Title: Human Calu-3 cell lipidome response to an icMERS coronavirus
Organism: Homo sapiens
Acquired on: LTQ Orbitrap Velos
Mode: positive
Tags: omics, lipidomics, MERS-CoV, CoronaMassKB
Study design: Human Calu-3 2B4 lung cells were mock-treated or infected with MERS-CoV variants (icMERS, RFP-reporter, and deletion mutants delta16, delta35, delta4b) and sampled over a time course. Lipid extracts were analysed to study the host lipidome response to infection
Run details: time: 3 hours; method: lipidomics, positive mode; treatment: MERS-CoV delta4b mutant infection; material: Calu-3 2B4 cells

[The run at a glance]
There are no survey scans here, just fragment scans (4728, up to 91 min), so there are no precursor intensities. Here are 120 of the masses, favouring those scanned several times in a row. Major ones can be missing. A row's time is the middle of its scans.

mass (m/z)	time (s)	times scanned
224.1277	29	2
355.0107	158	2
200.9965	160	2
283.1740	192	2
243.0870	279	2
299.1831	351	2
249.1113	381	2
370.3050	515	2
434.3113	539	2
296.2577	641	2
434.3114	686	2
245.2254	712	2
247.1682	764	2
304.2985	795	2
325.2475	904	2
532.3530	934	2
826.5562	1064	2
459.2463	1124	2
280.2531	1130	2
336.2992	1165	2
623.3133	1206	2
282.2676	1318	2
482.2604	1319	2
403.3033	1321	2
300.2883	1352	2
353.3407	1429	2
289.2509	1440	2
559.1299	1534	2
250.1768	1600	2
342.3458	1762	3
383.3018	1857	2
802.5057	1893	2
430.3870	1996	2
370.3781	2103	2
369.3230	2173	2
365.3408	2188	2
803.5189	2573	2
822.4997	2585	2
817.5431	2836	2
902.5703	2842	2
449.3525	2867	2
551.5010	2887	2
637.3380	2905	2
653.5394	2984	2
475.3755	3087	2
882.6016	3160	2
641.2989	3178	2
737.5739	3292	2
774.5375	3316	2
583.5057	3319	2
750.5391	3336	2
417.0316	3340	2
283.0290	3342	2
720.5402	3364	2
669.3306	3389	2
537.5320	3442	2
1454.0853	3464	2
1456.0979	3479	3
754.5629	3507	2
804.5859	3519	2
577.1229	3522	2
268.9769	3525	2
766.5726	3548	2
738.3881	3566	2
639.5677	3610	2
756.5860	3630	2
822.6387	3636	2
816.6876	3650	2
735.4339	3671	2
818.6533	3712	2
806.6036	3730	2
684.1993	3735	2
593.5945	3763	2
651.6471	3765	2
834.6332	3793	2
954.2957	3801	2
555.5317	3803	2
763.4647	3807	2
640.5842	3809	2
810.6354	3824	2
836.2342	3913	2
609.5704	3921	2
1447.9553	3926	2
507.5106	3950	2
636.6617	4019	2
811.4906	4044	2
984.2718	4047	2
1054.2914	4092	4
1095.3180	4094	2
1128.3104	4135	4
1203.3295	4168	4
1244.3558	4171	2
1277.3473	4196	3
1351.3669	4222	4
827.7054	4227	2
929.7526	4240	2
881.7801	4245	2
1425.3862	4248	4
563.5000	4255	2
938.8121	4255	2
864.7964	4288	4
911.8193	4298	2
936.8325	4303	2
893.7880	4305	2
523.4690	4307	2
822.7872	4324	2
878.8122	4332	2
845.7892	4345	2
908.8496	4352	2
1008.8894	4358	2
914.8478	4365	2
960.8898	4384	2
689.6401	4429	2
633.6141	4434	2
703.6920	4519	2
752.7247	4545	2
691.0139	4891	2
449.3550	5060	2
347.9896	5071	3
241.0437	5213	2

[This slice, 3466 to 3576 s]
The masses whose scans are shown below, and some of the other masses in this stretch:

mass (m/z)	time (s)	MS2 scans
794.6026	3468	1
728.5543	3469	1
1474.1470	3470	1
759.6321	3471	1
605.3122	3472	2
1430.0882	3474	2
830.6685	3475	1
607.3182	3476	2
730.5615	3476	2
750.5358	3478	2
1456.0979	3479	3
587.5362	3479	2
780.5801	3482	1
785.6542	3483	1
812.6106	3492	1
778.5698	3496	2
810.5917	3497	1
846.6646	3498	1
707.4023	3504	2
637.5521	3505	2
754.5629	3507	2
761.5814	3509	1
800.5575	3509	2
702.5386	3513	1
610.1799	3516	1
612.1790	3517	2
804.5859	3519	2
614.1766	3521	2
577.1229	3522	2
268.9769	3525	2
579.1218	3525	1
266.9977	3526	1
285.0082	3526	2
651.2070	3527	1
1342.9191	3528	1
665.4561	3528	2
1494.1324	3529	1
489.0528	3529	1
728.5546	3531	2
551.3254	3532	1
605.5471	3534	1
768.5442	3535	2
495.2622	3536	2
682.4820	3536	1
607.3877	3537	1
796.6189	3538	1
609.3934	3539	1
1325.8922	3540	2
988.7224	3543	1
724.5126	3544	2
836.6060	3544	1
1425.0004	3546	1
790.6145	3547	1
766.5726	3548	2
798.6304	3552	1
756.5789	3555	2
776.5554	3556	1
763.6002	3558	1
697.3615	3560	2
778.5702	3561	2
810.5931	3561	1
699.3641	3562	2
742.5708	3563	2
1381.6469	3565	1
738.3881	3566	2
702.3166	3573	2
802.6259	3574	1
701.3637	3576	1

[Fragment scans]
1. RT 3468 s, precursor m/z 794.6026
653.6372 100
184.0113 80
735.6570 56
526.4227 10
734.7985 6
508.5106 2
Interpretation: Ion formula probably C46H85NO7P+.

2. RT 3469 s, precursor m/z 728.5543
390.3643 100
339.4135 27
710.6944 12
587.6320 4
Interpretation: Ion formula probably C41H79NO7P+. A better scan would help confirm this.

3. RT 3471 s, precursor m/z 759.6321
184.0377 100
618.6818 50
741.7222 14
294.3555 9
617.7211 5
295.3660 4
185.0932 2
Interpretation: Ion C43H88N2O6P+, likely [M+H]+ of C43H87N2O6P; structure open. A better scan would help confirm this.
Assigned peaks:
  184.0377 C4H11NO5P+

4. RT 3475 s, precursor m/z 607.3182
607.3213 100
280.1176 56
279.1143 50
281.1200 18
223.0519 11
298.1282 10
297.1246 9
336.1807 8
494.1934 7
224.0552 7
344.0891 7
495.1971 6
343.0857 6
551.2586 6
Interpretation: Ion formula probably C33H51O6P2+. The selected precursor is its M+2 isotope peak.

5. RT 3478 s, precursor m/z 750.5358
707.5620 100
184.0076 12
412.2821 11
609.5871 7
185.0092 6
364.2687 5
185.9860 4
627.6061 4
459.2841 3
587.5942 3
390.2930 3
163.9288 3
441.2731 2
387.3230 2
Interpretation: Ion formula probably C41H78NNaO7P+. A better scan would help confirm this.

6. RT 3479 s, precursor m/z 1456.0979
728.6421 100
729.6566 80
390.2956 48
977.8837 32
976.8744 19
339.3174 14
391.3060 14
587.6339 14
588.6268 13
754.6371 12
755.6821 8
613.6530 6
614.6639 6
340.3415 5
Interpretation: Ion formula probably C82H157N2O14P2+. This ion alone may not settle the call. Some main peaks are unassigned, so the spectrum may be mixed.

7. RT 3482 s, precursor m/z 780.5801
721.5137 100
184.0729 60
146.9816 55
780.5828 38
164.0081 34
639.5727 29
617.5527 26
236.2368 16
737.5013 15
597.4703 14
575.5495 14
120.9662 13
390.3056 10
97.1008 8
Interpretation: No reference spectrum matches. No formula scored well. Small ions: 97.1008 C7H13+.

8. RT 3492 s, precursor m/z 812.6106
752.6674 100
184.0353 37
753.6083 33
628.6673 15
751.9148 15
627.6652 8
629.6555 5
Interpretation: The ion is C46H87NO8P+. A better scan would help confirm this. Some main peaks are unassigned, so the spectrum may be mixed.

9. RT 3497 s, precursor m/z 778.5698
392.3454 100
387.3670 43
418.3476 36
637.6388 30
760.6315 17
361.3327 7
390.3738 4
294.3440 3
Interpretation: The ion is C45H81NO7P+. Likely class: Glycerophospholipids. A better scan would help confirm this.
Assigned peaks:
  390.3738 C26H48NO+
  418.3476 C30H44N+

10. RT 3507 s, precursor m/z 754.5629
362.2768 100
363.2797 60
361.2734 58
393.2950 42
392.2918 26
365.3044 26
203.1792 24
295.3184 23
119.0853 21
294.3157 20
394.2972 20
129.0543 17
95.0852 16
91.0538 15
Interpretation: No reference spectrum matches. No formula scored well. Small ions: 129.0543 C6H9O3+, 119.0853 C9H11+, 95.0852 C7H11+, 91.0538 C7H7+.

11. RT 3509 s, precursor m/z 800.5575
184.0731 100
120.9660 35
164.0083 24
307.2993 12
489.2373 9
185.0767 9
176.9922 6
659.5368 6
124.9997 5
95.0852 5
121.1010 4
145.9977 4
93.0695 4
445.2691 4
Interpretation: Ion formula probably C45H80NNaO7P+.
Assigned peaks:
  95.0852 C7H11+
  121.1010 C9H13+
  164.0083 C2H8NNaO4P+
  176.9922 C3H7NaO5P+
  307.2993 C21H39O+
  489.2373 C25H39NaO6P+

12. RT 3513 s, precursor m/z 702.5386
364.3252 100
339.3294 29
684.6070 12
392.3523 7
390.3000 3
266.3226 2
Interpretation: The ion is C39H77NO7P+. Likely class: Glycerophospholipids. A better scan would help confirm this.
Assigned peaks:
  392.3523 C25H46NO2+

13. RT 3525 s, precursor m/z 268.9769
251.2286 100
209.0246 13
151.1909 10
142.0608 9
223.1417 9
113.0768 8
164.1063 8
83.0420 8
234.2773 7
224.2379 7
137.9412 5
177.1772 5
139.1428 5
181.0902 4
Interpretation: Reads as inorganic or metal-containing ion. A better scan would help confirm this.

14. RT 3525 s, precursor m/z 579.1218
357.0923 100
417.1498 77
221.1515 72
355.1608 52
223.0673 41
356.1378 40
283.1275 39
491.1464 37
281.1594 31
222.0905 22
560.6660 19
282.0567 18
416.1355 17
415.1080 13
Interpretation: Reads as siloxane background ion. A better scan would help confirm this.

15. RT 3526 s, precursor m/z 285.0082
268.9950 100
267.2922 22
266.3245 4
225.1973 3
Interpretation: Reads as siloxane background ion. A better scan would help confirm this.

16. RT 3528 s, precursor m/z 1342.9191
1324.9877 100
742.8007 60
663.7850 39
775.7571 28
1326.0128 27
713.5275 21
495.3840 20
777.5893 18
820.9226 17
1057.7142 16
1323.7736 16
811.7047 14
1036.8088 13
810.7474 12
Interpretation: Ion formula probably C84H130NO8P2+. This ion alone may not settle the call. Some main peaks are unassigned, so the spectrum may be mixed.

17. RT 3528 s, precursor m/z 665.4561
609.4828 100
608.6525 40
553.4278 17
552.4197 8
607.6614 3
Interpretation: Ion formula probably C42H64O4P+. The selected precursor is its M+2 isotope peak.

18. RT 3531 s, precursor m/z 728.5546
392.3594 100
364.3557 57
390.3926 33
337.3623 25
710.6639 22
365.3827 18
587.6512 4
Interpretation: Ion formula probably C41H79NO7P+. A better scan would help confirm this.

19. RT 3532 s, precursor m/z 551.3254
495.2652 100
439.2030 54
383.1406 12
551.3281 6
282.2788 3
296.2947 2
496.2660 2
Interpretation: [M+H]+ of C34H47O4P; best candidate, uncertain: bis(2,4-ditert-butylphenyl) phenyl phosphate, CC(C)(C)c1ccc(OP(=O)(Oc2ccccc2)Oc2ccc(C(C)(C)C)cc2C(C)(C)C)c(C(C)(C)C)c1. Likely class: Organic phosphoric acids and derivatives.
Assigned peaks:
  383.1406 C22H24O4P+
  439.2030 C26H32O4P+
  495.2652 C30H40O4P+ loss of C4H8
  551.3281 C34H48O4P+ precursor
Ranked candidates for C34H47O4P [M+H]+:
  0.54 bis(2,4-ditert-butylphenyl) phenyl phosphate, CC(C)(C)c1ccc(OP(=O)(Oc2ccccc2)Oc2ccc(C(C)(C)C)cc2C(C)(C)C)c(C(C)(C)C)c1
  0.46 something else

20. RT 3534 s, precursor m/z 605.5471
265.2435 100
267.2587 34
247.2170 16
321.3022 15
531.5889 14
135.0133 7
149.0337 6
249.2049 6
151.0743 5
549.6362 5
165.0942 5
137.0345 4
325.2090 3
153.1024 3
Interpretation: Ion formula probably C39H73O4+. A better scan would help confirm this.

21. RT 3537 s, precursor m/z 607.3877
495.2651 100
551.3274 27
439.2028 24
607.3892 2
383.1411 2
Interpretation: Ion C38H56O4P+, likely [M+H]+ of C38H55O4P; structure open.
Assigned peaks:
  439.2028 C26H32O4P+
  495.2651 C30H40O4P+
  551.3274 C34H48O4P+ loss of C4H8
  607.3892 C38H56O4P+ precursor
Ranked candidates for C38H55O4P [M+H]+:
  0.16 CC(C)(C)c1ccc(OP(=O)(Oc2ccc(C(C)(C)C)cc2C(C)(C)C)Oc2ccc(C(C)(C)C)cc2C(C)(C)C)cc1 (in silico)
  0.04 (2-tert-butylphenyl) bis(2,4-ditert-butylphenyl) phosphate, CC(C)(C)c1ccc(OP(=O)(Oc2ccccc2C(C)(C)C)Oc2ccc(C(C)(C)C)cc2C(C)(C)C)c(C(C)(C)C)c1
  0.80 something else

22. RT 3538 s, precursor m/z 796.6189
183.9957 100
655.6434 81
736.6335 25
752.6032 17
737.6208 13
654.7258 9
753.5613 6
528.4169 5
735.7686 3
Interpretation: Ion formula probably C46H87NO7P+. A better scan would help confirm this.

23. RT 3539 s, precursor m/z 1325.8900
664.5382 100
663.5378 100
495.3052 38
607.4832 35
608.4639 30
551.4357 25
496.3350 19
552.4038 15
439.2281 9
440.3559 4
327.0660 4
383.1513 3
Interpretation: Ion formula probably C84H127O8P2+. This ion alone may not settle the call. Some main peaks are unassigned, so the spectrum may be mixed.

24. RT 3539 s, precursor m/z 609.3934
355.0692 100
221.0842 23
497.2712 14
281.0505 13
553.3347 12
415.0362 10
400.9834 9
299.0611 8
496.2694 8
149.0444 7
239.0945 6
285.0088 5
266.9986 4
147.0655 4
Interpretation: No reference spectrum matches. No formula scored well. Precursor loses C4H8 to 553.3347. Small ions: 149.0444 C5H9O5+.

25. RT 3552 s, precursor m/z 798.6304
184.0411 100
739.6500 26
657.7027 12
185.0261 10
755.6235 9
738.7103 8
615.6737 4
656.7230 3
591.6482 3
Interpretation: Ion formula probably C46H89NO7P+. A better scan would help confirm this.

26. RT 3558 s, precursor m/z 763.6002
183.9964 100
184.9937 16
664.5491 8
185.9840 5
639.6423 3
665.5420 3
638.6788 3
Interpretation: Ion formula probably C42H85NO8P+. The selected precursor is its M+1 isotope peak.

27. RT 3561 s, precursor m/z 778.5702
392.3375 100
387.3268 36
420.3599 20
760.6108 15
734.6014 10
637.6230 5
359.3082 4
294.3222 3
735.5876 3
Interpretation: The ion is C45H81NO7P+. A better scan would help confirm this.

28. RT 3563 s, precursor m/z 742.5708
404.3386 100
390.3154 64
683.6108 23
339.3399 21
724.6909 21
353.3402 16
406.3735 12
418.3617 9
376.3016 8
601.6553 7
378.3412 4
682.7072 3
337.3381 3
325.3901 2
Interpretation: Ion formula probably C42H81NO7P+.

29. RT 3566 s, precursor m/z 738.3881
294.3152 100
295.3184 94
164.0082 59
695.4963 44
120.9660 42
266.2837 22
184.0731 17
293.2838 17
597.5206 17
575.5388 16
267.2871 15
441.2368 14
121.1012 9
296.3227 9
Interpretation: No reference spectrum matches. No formula scored well. Small ions: 121.1012 C9H13+.

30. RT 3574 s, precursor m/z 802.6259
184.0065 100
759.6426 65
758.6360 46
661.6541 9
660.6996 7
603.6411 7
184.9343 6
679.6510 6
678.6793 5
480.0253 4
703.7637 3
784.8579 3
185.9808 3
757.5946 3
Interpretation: Ion formula probably C45H89NO8P+. A better scan would help confirm this.

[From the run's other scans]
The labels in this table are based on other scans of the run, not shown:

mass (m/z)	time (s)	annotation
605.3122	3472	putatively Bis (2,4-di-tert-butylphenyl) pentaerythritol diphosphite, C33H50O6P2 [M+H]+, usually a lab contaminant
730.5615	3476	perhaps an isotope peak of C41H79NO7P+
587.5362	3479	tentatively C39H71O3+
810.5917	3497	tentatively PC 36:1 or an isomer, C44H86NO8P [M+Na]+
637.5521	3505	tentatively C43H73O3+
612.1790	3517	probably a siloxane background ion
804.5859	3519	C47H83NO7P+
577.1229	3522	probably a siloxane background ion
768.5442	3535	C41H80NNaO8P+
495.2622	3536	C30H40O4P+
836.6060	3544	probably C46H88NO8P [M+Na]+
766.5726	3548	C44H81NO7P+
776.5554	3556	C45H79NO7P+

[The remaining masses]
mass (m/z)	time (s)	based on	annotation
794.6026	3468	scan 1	tentatively C46H85NO7P+
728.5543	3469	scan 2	tentatively C41H79NO7P+
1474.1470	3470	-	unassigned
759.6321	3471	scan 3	probably C43H87N2O6P [M+H]+
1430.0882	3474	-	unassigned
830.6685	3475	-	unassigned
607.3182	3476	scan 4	perhaps an isotope peak of C33H51O6P2+
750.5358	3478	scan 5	tentatively C41H78NNaO7P+
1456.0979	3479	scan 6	tentatively C82H157N2O14P2+ (the spectrum may be mixed)
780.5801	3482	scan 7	unassigned
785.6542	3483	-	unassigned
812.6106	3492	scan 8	probably C46H87NO8P+ (the spectrum may be mixed)
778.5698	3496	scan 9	probably C45H81NO7P+
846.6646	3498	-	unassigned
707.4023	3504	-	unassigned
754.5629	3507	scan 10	unassigned
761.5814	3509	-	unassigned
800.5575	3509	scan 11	tentatively C45H80NNaO7P+
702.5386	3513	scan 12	probably C39H77NO7P+
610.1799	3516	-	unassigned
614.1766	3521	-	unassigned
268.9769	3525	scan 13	probably an inorganic or metal-containing ion
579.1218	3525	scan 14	probably a siloxane background ion
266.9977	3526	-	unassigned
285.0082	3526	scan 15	probably a siloxane background ion
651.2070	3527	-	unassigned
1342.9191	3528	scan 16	tentatively C84H130NO8P2+ (the spectrum may be mixed)
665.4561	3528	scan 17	perhaps an isotope peak of C42H64O4P+
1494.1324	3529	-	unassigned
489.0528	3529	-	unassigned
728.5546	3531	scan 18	tentatively C41H79NO7P+
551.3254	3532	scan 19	tentatively bis(2,4-ditert-butylphenyl) phenyl phosphate, C34H47O4P [M+H]+, usually a lab contaminant
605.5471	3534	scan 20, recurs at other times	tentatively C39H73O4+ (perhaps background, or a peak's tail)
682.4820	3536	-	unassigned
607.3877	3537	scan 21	probably C38H55O4P [M+H]+
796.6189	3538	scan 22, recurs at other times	tentatively C46H87NO7P+ (perhaps background, or a peak's tail)
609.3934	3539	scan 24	unassigned
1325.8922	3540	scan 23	tentatively C84H127O8P2+ (the spectrum may be mixed)
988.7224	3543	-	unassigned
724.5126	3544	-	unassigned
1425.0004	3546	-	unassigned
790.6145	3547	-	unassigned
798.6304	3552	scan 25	tentatively C46H89NO7P+
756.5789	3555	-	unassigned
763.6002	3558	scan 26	perhaps an isotope peak of C42H85NO8P+
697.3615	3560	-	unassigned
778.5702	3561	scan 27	probably C45H81NO7P+
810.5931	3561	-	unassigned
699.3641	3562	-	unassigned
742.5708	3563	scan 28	tentatively C42H81NO7P+
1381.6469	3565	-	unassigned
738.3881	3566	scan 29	unassigned
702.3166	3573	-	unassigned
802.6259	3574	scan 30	tentatively C45H89NO8P+
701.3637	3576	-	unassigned